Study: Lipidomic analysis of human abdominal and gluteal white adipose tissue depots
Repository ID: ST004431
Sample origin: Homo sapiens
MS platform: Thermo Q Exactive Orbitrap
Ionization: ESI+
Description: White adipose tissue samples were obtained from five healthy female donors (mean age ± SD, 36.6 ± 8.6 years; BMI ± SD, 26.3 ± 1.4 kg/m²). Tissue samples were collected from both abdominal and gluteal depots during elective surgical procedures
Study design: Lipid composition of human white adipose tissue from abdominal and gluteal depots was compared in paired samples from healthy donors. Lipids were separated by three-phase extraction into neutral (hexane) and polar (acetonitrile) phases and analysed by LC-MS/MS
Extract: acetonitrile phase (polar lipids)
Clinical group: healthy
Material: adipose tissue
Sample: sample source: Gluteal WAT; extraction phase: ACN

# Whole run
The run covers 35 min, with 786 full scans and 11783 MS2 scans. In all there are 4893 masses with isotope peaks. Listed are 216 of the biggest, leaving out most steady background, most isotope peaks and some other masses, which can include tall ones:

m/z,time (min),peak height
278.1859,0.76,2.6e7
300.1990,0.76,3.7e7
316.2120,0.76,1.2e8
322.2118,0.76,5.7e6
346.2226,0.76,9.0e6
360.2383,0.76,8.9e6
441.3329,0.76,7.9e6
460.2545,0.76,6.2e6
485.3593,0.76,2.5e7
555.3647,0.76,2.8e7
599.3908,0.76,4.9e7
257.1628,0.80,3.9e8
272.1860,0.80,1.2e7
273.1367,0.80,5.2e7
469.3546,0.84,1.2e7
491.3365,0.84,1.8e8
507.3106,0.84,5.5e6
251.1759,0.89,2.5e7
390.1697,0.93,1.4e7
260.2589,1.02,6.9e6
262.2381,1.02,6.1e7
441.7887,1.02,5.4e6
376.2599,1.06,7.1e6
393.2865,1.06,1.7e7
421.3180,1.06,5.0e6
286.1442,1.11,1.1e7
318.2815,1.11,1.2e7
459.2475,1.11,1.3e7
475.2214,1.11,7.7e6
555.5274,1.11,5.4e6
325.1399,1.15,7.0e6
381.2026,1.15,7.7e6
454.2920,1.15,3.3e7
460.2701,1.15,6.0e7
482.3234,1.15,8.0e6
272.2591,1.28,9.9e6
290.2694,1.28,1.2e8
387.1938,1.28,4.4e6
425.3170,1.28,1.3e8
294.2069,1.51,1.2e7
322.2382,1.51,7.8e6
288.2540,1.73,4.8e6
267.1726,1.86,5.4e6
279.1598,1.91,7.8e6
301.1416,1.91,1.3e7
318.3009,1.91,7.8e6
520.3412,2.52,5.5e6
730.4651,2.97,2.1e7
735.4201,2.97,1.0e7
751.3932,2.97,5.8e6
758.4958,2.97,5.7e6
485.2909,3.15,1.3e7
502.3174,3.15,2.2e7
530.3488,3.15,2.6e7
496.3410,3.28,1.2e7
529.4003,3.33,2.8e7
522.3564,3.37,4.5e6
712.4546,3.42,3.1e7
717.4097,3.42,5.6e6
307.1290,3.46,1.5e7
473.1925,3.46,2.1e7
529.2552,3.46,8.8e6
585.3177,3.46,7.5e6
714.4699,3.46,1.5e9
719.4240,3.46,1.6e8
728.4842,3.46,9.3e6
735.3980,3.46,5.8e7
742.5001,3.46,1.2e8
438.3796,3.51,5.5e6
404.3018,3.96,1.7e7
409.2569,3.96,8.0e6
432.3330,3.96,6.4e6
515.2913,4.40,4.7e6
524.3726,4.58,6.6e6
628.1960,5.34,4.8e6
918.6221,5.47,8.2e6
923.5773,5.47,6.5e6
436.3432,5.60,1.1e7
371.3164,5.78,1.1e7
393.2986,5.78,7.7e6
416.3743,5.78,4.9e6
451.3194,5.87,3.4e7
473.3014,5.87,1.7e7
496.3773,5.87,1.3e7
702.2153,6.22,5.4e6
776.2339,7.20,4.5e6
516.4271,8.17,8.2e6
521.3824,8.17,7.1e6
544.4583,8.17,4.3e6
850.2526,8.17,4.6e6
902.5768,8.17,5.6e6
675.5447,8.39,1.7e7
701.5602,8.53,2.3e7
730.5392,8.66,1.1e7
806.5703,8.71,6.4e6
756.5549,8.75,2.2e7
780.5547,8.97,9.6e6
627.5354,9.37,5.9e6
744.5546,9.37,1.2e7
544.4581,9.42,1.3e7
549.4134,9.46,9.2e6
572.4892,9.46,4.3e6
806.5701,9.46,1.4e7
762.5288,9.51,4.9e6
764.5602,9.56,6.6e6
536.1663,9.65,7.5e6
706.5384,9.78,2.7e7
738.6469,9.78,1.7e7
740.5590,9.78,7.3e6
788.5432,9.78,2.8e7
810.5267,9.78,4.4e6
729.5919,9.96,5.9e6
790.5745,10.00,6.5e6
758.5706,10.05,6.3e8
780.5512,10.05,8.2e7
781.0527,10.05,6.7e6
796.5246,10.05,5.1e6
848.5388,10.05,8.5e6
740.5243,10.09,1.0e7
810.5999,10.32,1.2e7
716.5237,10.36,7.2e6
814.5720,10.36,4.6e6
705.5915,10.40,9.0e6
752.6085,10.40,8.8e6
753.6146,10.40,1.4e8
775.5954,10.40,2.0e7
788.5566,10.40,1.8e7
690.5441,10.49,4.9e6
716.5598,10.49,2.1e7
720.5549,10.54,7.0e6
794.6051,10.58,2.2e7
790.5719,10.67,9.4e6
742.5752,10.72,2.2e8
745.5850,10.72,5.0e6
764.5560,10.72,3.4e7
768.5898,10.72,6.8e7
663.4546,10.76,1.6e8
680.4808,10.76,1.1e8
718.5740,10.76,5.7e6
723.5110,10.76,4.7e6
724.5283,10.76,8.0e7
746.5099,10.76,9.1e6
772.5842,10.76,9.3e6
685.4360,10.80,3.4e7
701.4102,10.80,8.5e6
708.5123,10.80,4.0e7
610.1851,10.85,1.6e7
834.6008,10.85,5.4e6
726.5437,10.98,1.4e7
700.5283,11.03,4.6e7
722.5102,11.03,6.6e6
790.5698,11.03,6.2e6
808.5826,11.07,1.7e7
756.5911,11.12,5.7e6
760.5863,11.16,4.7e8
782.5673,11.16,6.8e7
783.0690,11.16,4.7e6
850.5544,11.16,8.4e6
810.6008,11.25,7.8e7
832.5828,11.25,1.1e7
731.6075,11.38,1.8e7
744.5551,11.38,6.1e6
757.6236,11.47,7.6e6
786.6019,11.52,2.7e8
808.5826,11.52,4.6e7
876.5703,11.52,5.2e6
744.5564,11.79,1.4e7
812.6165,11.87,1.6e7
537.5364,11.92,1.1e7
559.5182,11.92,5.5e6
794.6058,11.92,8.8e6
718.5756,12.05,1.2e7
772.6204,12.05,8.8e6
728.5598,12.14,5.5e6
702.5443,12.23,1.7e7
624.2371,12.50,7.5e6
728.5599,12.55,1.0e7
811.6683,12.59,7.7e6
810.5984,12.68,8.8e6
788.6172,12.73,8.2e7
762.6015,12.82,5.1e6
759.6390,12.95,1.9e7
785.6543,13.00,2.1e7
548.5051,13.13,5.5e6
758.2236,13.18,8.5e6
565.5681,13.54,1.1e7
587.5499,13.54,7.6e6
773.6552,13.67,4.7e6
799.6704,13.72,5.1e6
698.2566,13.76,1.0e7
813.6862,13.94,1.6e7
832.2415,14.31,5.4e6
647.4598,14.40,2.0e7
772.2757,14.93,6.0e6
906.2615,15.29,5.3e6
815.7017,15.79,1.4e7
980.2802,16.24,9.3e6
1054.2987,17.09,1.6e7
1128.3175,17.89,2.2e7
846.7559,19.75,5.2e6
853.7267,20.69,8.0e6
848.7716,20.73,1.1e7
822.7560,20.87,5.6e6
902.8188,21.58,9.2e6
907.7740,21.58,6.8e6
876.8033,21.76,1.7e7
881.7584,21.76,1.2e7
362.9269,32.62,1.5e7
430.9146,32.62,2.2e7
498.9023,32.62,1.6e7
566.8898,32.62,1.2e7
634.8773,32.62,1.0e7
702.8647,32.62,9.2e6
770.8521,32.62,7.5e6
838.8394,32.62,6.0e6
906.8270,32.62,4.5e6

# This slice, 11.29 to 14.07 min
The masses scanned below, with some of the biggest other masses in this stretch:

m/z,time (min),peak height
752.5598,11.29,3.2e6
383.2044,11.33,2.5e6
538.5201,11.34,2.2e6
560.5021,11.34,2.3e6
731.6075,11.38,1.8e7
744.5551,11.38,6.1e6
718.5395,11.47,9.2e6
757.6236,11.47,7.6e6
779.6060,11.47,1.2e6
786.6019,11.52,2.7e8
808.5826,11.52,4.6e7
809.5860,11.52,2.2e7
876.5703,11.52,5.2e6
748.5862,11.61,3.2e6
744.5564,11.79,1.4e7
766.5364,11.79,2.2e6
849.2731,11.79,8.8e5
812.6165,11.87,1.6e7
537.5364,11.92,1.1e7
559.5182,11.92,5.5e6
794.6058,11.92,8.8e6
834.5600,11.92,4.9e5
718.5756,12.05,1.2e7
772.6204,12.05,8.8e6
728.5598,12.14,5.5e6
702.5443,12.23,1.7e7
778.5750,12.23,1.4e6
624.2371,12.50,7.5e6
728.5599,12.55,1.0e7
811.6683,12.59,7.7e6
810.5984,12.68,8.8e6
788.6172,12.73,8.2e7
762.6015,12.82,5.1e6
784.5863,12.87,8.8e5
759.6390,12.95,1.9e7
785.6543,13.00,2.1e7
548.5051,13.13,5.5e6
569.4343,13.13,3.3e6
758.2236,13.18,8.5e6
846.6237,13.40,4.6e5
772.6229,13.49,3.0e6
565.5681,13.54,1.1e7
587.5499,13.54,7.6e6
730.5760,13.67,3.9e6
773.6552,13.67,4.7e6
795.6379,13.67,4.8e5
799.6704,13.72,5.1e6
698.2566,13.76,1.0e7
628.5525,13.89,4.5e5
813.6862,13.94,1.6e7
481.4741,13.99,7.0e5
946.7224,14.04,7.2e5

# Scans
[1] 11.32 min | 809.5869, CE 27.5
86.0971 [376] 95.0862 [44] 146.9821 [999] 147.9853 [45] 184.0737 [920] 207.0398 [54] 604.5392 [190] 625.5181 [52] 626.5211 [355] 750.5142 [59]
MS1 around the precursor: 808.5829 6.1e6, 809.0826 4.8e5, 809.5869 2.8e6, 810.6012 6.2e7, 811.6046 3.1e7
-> Tentative composition C44H84NNaO8P+. Class: Glycerophospholipids. The selected precursor is its M+1 isotope peak.

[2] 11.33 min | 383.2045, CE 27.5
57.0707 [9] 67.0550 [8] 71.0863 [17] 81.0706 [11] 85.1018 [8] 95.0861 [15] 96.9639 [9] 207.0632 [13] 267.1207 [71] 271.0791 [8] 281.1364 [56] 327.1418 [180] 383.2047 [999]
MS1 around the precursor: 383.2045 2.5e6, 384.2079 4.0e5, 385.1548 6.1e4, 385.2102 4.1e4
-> Likely Tributyl citrate, CCCCOC(=O)CC(O)(CC(=O)OCCCC)C(=O)OCCCC (C18H32O7, [M+Na]+). Class: Carboxylic acids and derivatives.
Fragment ions:
383.2047 C18H32NaO7+ precursor
327.1418 C14H24NaO7+ (loss of C4H8)
281.1364 C13H22NaO5+
271.0791 C10H16NaO7+
267.1207 C12H20NaO5+
207.0632 C9H12NaO4+
95.0861 C7H11+
85.1018 C6H13+
81.0706 C6H9+
71.0863 C5H11+
67.0550 C5H7+
57.0707 C4H9+ (piece *CCCC)
Chance of each structure for C18H32O7 [M+Na]+:
Tributyl citrate, CCCCOC(=O)CC(O)(CC(=O)OCCCC)C(=O)OCCCC (88%)
tris(2-methylpropyl) 2-hydroxypropane-1,2,3-tricarboxylate, CC(C)COC(=O)CC(O)(CC(=O)OCC(C)C)C(=O)OCC(C)C (6%)
not listed (6%)

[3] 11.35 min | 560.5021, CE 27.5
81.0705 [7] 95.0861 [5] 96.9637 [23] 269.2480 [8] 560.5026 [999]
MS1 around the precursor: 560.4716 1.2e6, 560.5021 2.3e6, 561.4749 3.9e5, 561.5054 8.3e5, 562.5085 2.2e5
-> Composition C34H67NNaO3+; not identified further. This ion alone may not settle the call.

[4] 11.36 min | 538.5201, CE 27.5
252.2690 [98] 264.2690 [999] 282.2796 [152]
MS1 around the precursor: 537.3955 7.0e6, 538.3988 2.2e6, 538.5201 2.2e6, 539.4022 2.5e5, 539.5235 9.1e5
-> Probably Cer 34:1;O2, C34H67NO3, as [M+H]+. The spectrum may be mixed.
Fragment ions:
282.2796 C18H36NO+
264.2690 C18H34N+
252.2690 C17H34N+

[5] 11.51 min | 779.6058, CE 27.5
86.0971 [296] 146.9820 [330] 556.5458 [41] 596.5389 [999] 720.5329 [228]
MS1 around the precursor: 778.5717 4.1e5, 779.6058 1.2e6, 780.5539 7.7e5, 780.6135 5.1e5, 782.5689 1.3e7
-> Ion C43H85N2NaO6P+, likely [M+Na]+ of C43H85N2O6P; structure open. Class: Sphingolipids.
Fragment ions:
720.5329 C40H76NNaO6P+ (loss of C3H9N)
596.5389 C38H71NNaO2+
146.9820 C2H5NaO4P+
86.0971 C5H12N+

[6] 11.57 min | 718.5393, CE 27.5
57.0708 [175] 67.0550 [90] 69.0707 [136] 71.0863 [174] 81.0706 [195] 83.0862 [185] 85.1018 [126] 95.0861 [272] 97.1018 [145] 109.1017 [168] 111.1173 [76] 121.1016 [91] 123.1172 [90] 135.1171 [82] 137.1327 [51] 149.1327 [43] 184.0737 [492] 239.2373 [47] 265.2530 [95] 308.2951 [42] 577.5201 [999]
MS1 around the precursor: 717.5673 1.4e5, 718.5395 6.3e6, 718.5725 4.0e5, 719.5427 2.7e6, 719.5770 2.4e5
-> Composition C39H77NO8P+; not identified further. Class: Glycerophospholipids.
Fragment ions:
577.5201 C37H69O4+
308.2951 C20H38NO+
265.2530 C18H33O+
239.2373 C16H31O+
184.0737 C5H15NO4P+
149.1327 C11H17+
137.1327 C10H17+
135.1171 C10H15+
123.1172 C9H15+
121.1016 C9H13+
111.1173 C8H15+
109.1017 C8H13+
97.1018 C7H13+
95.0861 C7H11+
85.1018 C6H13+
83.0862 C6H11+
81.0706 C6H9+
71.0863 C5H11+
69.0707 C5H9+
67.0550 C5H7+
57.0708 C4H9+

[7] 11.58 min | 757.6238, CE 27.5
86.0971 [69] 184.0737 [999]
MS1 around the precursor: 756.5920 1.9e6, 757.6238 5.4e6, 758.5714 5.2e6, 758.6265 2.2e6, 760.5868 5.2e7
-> Elutes with scan 5, and together they fit one molecule, C43H85N2O6P, as [M+Na]+ there and [M+H]+ here. [M+H]+ of SM 38:2;O2, C43H85N2O6P.
Fragment ions:
184.0737 C5H15NO4P+
86.0971 C5H12N+

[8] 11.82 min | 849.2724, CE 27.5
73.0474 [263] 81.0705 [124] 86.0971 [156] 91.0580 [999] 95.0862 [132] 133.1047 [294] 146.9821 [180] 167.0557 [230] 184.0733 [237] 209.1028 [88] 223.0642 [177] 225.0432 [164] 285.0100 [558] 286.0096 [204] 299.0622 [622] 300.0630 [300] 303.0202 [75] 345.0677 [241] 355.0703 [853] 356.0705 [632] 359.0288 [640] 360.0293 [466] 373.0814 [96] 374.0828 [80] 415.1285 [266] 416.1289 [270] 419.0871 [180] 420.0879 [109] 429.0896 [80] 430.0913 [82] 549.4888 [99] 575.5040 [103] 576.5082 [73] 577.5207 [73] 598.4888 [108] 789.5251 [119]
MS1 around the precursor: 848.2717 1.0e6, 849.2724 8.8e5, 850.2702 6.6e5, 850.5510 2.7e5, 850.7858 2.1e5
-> Reads as siloxane background ion.

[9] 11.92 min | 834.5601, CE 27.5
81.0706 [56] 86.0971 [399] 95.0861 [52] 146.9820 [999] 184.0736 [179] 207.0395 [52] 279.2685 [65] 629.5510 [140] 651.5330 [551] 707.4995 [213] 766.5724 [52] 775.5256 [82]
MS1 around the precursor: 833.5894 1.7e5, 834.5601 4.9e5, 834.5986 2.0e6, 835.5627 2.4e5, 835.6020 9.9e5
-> Low-mass fragments fit 95.0861 C7H11+, 86.0971 C5H12N+, 81.0706 C6H9+. The spectrum may be mixed.

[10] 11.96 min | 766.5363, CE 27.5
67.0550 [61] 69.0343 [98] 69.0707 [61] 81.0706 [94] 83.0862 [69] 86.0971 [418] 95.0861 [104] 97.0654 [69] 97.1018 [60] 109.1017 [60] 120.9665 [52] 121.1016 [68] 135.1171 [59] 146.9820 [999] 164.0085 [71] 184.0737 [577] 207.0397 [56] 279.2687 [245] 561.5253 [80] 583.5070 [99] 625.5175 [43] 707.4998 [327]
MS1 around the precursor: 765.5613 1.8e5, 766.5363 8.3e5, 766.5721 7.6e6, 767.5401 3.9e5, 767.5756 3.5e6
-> Tentative composition C41H78NNaO8P+.
Fragment ions:
707.4998 C39H73NaO7P+ (loss of C2H5NO)
625.5175 C39H70NaO4+
583.5070 C37H68NaO3+
279.2687 C19H35O+
207.0397 C5H13NaO5P+
164.0085 C2H8NNaO4P+
146.9820 C2H5NaO4P+
135.1171 C10H15+
121.1016 C9H13+
109.1017 C8H13+
97.1018 C7H13+
97.0654 C6H9O+
95.0861 C7H11+
86.0971 C5H12N+
83.0862 C6H11+
81.0706 C6H9+
69.0707 C5H9+
69.0343 C4H5O+
67.0550 C5H7+

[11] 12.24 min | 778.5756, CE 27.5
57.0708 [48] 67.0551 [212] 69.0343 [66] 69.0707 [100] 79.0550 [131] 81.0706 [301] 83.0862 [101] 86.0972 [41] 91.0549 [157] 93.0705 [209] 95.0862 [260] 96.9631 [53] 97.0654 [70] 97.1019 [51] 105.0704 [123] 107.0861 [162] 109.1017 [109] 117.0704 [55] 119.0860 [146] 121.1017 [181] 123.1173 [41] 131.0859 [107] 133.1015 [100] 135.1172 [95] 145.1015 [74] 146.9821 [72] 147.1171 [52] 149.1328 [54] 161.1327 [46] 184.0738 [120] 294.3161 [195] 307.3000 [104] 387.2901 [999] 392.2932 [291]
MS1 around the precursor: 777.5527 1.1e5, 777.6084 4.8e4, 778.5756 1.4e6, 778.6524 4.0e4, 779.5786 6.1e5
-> Composition C45H81NO7P+; not identified further.
Fragment ions:
392.2932 C20H43NO4P+
387.2901 C25H39O3+
307.3000 C21H39O+
294.3161 C20H40N+
184.0738 C5H15NO4P+
161.1327 C12H17+
149.1328 C11H17+
147.1171 C11H15+
145.1015 C11H13+
135.1172 C10H15+
133.1015 C10H13+
131.0859 C10H11+
123.1173 C9H15+
121.1017 C9H13+
119.0860 C9H11+
117.0704 C9H9+
109.1017 C8H13+
107.0861 C8H11+
105.0704 C8H9+
97.1019 C7H13+
97.0654 C6H9O+
95.0862 C7H11+
93.0705 C7H9+
91.0549 C7H7+
86.0972 C5H12N+
83.0862 C6H11+
81.0706 C6H9+
79.0550 C6H7+
69.0707 C5H9+
69.0343 C4H5O+
67.0551 C5H7+
57.0708 C4H9+

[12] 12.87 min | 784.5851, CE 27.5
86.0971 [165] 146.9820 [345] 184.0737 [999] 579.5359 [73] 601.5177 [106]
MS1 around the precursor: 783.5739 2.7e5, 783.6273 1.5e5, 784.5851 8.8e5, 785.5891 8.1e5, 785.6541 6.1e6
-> Composition C42H84NNaO8P+; not identified further. Class: Glycerophospholipids.
Fragment ions:
601.5177 C37H70NaO4+
146.9820 C2H5NaO4P+
86.0971 C5H12N+

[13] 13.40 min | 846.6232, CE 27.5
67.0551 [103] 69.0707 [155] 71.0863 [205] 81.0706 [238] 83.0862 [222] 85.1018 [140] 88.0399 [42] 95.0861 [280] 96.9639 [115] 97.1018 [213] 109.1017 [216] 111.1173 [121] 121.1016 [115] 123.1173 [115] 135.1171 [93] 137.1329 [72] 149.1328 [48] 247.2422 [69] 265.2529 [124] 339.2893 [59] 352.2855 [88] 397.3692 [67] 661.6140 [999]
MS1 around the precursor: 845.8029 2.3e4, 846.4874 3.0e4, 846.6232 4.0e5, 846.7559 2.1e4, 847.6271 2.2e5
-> Composition C46H89NO10P+; not identified further.
Fragment ions:
661.6140 C43H81O4+
397.3692 C25H49O3+
352.2855 C21H38NO3+
265.2529 C18H33O+
247.2422 C18H31+
149.1328 C11H17+
137.1329 C10H17+
135.1171 C10H15+
123.1173 C9H15+
121.1016 C9H13+
111.1173 C8H15+
109.1017 C8H13+
97.1018 C7H13+
95.0861 C7H11+
88.0399 C3H6NO2+
85.1018 C6H13+
83.0862 C6H11+
81.0706 C6H9+
71.0863 C5H11+
69.0707 C5H9+
67.0551 C5H7+

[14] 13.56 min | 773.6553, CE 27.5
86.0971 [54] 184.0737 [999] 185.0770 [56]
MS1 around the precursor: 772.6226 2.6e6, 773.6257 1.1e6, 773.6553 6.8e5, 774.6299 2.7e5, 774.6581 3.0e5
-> [M+H]+ of SM 39:1;O2, C44H89N2O6P.
Fragment ions:
184.0737 C5H15NO4P+
86.0971 C5H12N+

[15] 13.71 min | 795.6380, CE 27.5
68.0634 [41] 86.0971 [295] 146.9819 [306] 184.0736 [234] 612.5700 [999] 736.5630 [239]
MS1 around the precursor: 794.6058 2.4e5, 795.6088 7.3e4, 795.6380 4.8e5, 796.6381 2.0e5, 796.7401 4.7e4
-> Comes out with scan 14, and the two masses fit one molecule, C44H89N2O6P, as [M+H]+ there and [M+Na]+ here. So this ion is probably C44H89N2NaO6P+.
Fragment ions:
736.5630 C41H80NNaO6P+ (loss of C3H9N)
612.5700 C39H75NNaO2+
146.9819 C2H5NaO4P+
86.0971 C5H12N+

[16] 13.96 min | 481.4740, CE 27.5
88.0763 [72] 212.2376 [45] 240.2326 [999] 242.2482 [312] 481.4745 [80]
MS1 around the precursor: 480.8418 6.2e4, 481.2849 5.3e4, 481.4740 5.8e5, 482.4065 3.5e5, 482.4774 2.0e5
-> C30H61N2O2+ fits the precursor's mass; [M+H]+ of C30H60N2O2. Structure not assigned.
Fragment ions:
481.4745 C30H61N2O2+ precursor
242.2482 C15H32NO+
240.2326 C15H30NO+
212.2376 C14H30N+
88.0763 C4H10NO+

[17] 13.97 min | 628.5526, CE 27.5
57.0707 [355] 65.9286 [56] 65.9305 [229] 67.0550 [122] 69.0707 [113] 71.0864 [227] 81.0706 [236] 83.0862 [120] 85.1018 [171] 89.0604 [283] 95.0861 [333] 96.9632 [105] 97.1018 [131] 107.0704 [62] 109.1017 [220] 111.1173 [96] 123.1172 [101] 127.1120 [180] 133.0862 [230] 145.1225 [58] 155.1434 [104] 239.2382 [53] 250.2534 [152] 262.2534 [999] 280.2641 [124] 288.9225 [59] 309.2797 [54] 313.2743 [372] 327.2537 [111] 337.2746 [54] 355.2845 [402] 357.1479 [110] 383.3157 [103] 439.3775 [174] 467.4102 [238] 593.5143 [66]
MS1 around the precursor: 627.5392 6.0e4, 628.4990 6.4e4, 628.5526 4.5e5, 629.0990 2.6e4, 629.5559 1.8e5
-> Composition C37H74NO6+; not identified further.
Fragment ions:
467.4102 C29H55O4+
337.2746 C21H37O3+
327.2537 C19H35O4+
313.2743 C19H37O3+
309.2797 C20H37O2+
280.2641 C18H34NO+
262.2534 C18H32N+
250.2534 C17H32N+
239.2382 C16H31O+
155.1434 C10H19O+
145.1225 C8H17O2+
127.1120 C8H15O+
123.1172 C9H15+
111.1173 C8H15+
109.1017 C8H13+
107.0704 C4H11O3+
97.1018 C7H13+
95.0861 C7H11+
85.1018 C6H13+
83.0862 C6H11+
81.0706 C6H9+
71.0864 C5H11+
69.0707 C5H9+
67.0550 C5H7+
57.0707 C4H9+

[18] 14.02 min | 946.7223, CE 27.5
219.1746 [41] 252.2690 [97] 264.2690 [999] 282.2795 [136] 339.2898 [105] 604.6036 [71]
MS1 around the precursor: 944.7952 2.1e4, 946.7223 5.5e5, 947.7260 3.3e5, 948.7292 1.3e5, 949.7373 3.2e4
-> Ion C52H100NO13+, likely [M+H]+ of C52H99NO13; structure open.
Fragment ions:
604.6036 C40H78NO2+
339.2898 C21H39O3+
282.2795 C18H36NO+
264.2690 C18H34N+
252.2690 C17H34N+
219.1746 C15H23O+

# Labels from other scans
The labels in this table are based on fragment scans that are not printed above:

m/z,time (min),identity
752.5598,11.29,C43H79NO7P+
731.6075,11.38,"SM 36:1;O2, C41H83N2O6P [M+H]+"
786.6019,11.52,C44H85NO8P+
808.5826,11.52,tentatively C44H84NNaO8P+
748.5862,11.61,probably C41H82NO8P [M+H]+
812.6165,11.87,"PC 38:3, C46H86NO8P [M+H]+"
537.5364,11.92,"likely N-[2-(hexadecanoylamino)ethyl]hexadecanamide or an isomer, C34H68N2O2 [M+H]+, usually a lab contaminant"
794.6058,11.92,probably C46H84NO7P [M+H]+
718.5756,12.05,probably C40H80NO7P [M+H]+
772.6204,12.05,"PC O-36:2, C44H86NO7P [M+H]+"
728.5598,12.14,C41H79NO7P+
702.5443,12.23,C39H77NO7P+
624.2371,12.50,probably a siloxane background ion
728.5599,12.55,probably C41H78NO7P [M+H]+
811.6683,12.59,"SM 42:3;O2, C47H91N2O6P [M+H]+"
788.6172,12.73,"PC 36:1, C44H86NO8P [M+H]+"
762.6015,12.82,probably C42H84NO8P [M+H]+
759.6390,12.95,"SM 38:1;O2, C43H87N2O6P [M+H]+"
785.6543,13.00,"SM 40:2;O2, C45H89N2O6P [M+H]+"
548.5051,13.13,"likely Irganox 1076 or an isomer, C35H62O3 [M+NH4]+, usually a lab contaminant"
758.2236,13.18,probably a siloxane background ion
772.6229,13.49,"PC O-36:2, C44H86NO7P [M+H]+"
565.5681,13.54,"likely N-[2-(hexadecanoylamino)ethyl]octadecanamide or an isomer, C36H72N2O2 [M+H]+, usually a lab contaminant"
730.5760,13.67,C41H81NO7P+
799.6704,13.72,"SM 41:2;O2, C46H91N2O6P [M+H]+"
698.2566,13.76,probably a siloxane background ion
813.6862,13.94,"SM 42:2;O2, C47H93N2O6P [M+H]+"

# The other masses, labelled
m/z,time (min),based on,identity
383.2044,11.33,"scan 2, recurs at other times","likely Tributyl citrate, C18H32O7 [M+Na]+, usually a lab contaminant (perhaps background, or a peak's tail)"
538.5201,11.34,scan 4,"likely Cer 34:1;O2, C34H67NO3 [M+H]+ (the spectrum may be mixed)"
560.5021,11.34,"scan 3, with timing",probably [M+Na]+ of the molecule that gives 538.5201 (likely Cer 34:1;O2)
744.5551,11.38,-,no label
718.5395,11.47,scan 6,C39H77NO8P+
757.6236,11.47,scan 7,"SM 38:2;O2, C43H85N2O6P [M+H]+"
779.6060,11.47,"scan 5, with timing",probably [M+Na]+ of the molecule that gives 757.6236 (SM 38:2;O2)
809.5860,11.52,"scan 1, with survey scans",probably an isotope peak of 808.5826
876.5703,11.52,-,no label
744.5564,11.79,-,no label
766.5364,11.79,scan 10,tentatively C41H78NNaO8P+
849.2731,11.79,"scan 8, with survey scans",probably an isotope peak of 848.2723
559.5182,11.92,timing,"probably [M+Na]+ of the molecule that gives 537.5364 (likely N-[2-(hexadecanoylamino)ethyl]hexadecanamide or an isomer), usually a lab contaminant"
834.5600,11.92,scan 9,no label
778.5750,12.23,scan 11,C45H81NO7P+
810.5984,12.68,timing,probably [M+Na]+ of the molecule that gives 788.6172 (PC 36:1)
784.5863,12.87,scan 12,C42H84NNaO8P+
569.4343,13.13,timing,"probably [M+K]+ of the molecule that gives 548.5051 (likely Irganox 1076 or an isomer), usually a lab contaminant"
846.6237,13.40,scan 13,C46H89NO10P+
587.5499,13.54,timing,"probably [M+Na]+ of the molecule that gives 565.5681 (likely N-[2-(hexadecanoylamino)ethyl]octadecanamide or an isomer), usually a lab contaminant"
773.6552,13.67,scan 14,"SM 39:1;O2, C44H89N2O6P [M+H]+"
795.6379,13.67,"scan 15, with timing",probably [M+Na]+ of the molecule that gives 773.6552 (SM 39:1;O2)
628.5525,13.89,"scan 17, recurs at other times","C37H74NO6+ (perhaps background, or a peak's tail)"
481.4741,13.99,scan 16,probably C30H60N2O2 [M+H]+
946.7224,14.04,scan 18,probably C52H99NO13 [M+H]+

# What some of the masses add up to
- At 11.34 min, 2 masses probably come from one molecule, likely Cer 34:1;O2 (C34H67NO3): 538.5201 [M+H]+ and 560.5021 [M+Na]+.
- At 11.47 min, 2 masses probably come from one molecule, SM 38:2;O2 (C43H85N2O6P): 757.6236 [M+H]+ and 779.6060 [M+Na]+.
- At 11.92 min, 2 masses probably come from one molecule, likely N-[2-(hexadecanoylamino)ethyl]hexadecanamide or an isomer (C34H68N2O2), usually a lab contaminant: 537.5364 [M+H]+ and 559.5182 [M+Na]+.
- At 12.73 min, 2 masses probably come from one molecule, PC 36:1 (C44H86NO8P): 788.6172 [M+H]+ and 810.5984 [M+Na]+.
- At 13.13 min, 2 masses probably come from one molecule, likely Irganox 1076 or an isomer (C35H62O3), usually a lab contaminant: 548.5051 [M+NH4]+ and 569.4343 [M+K]+.
- At 13.54 min, 2 masses probably come from one molecule, likely N-[2-(hexadecanoylamino)ethyl]octadecanamide or an isomer (C36H72N2O2), usually a lab contaminant: 565.5681 [M+H]+ and 587.5499 [M+Na]+.
- At 13.67 min, 2 masses probably come from one molecule, SM 39:1;O2 (C44H89N2O6P): 773.6552 [M+H]+ and 795.6379 [M+Na]+.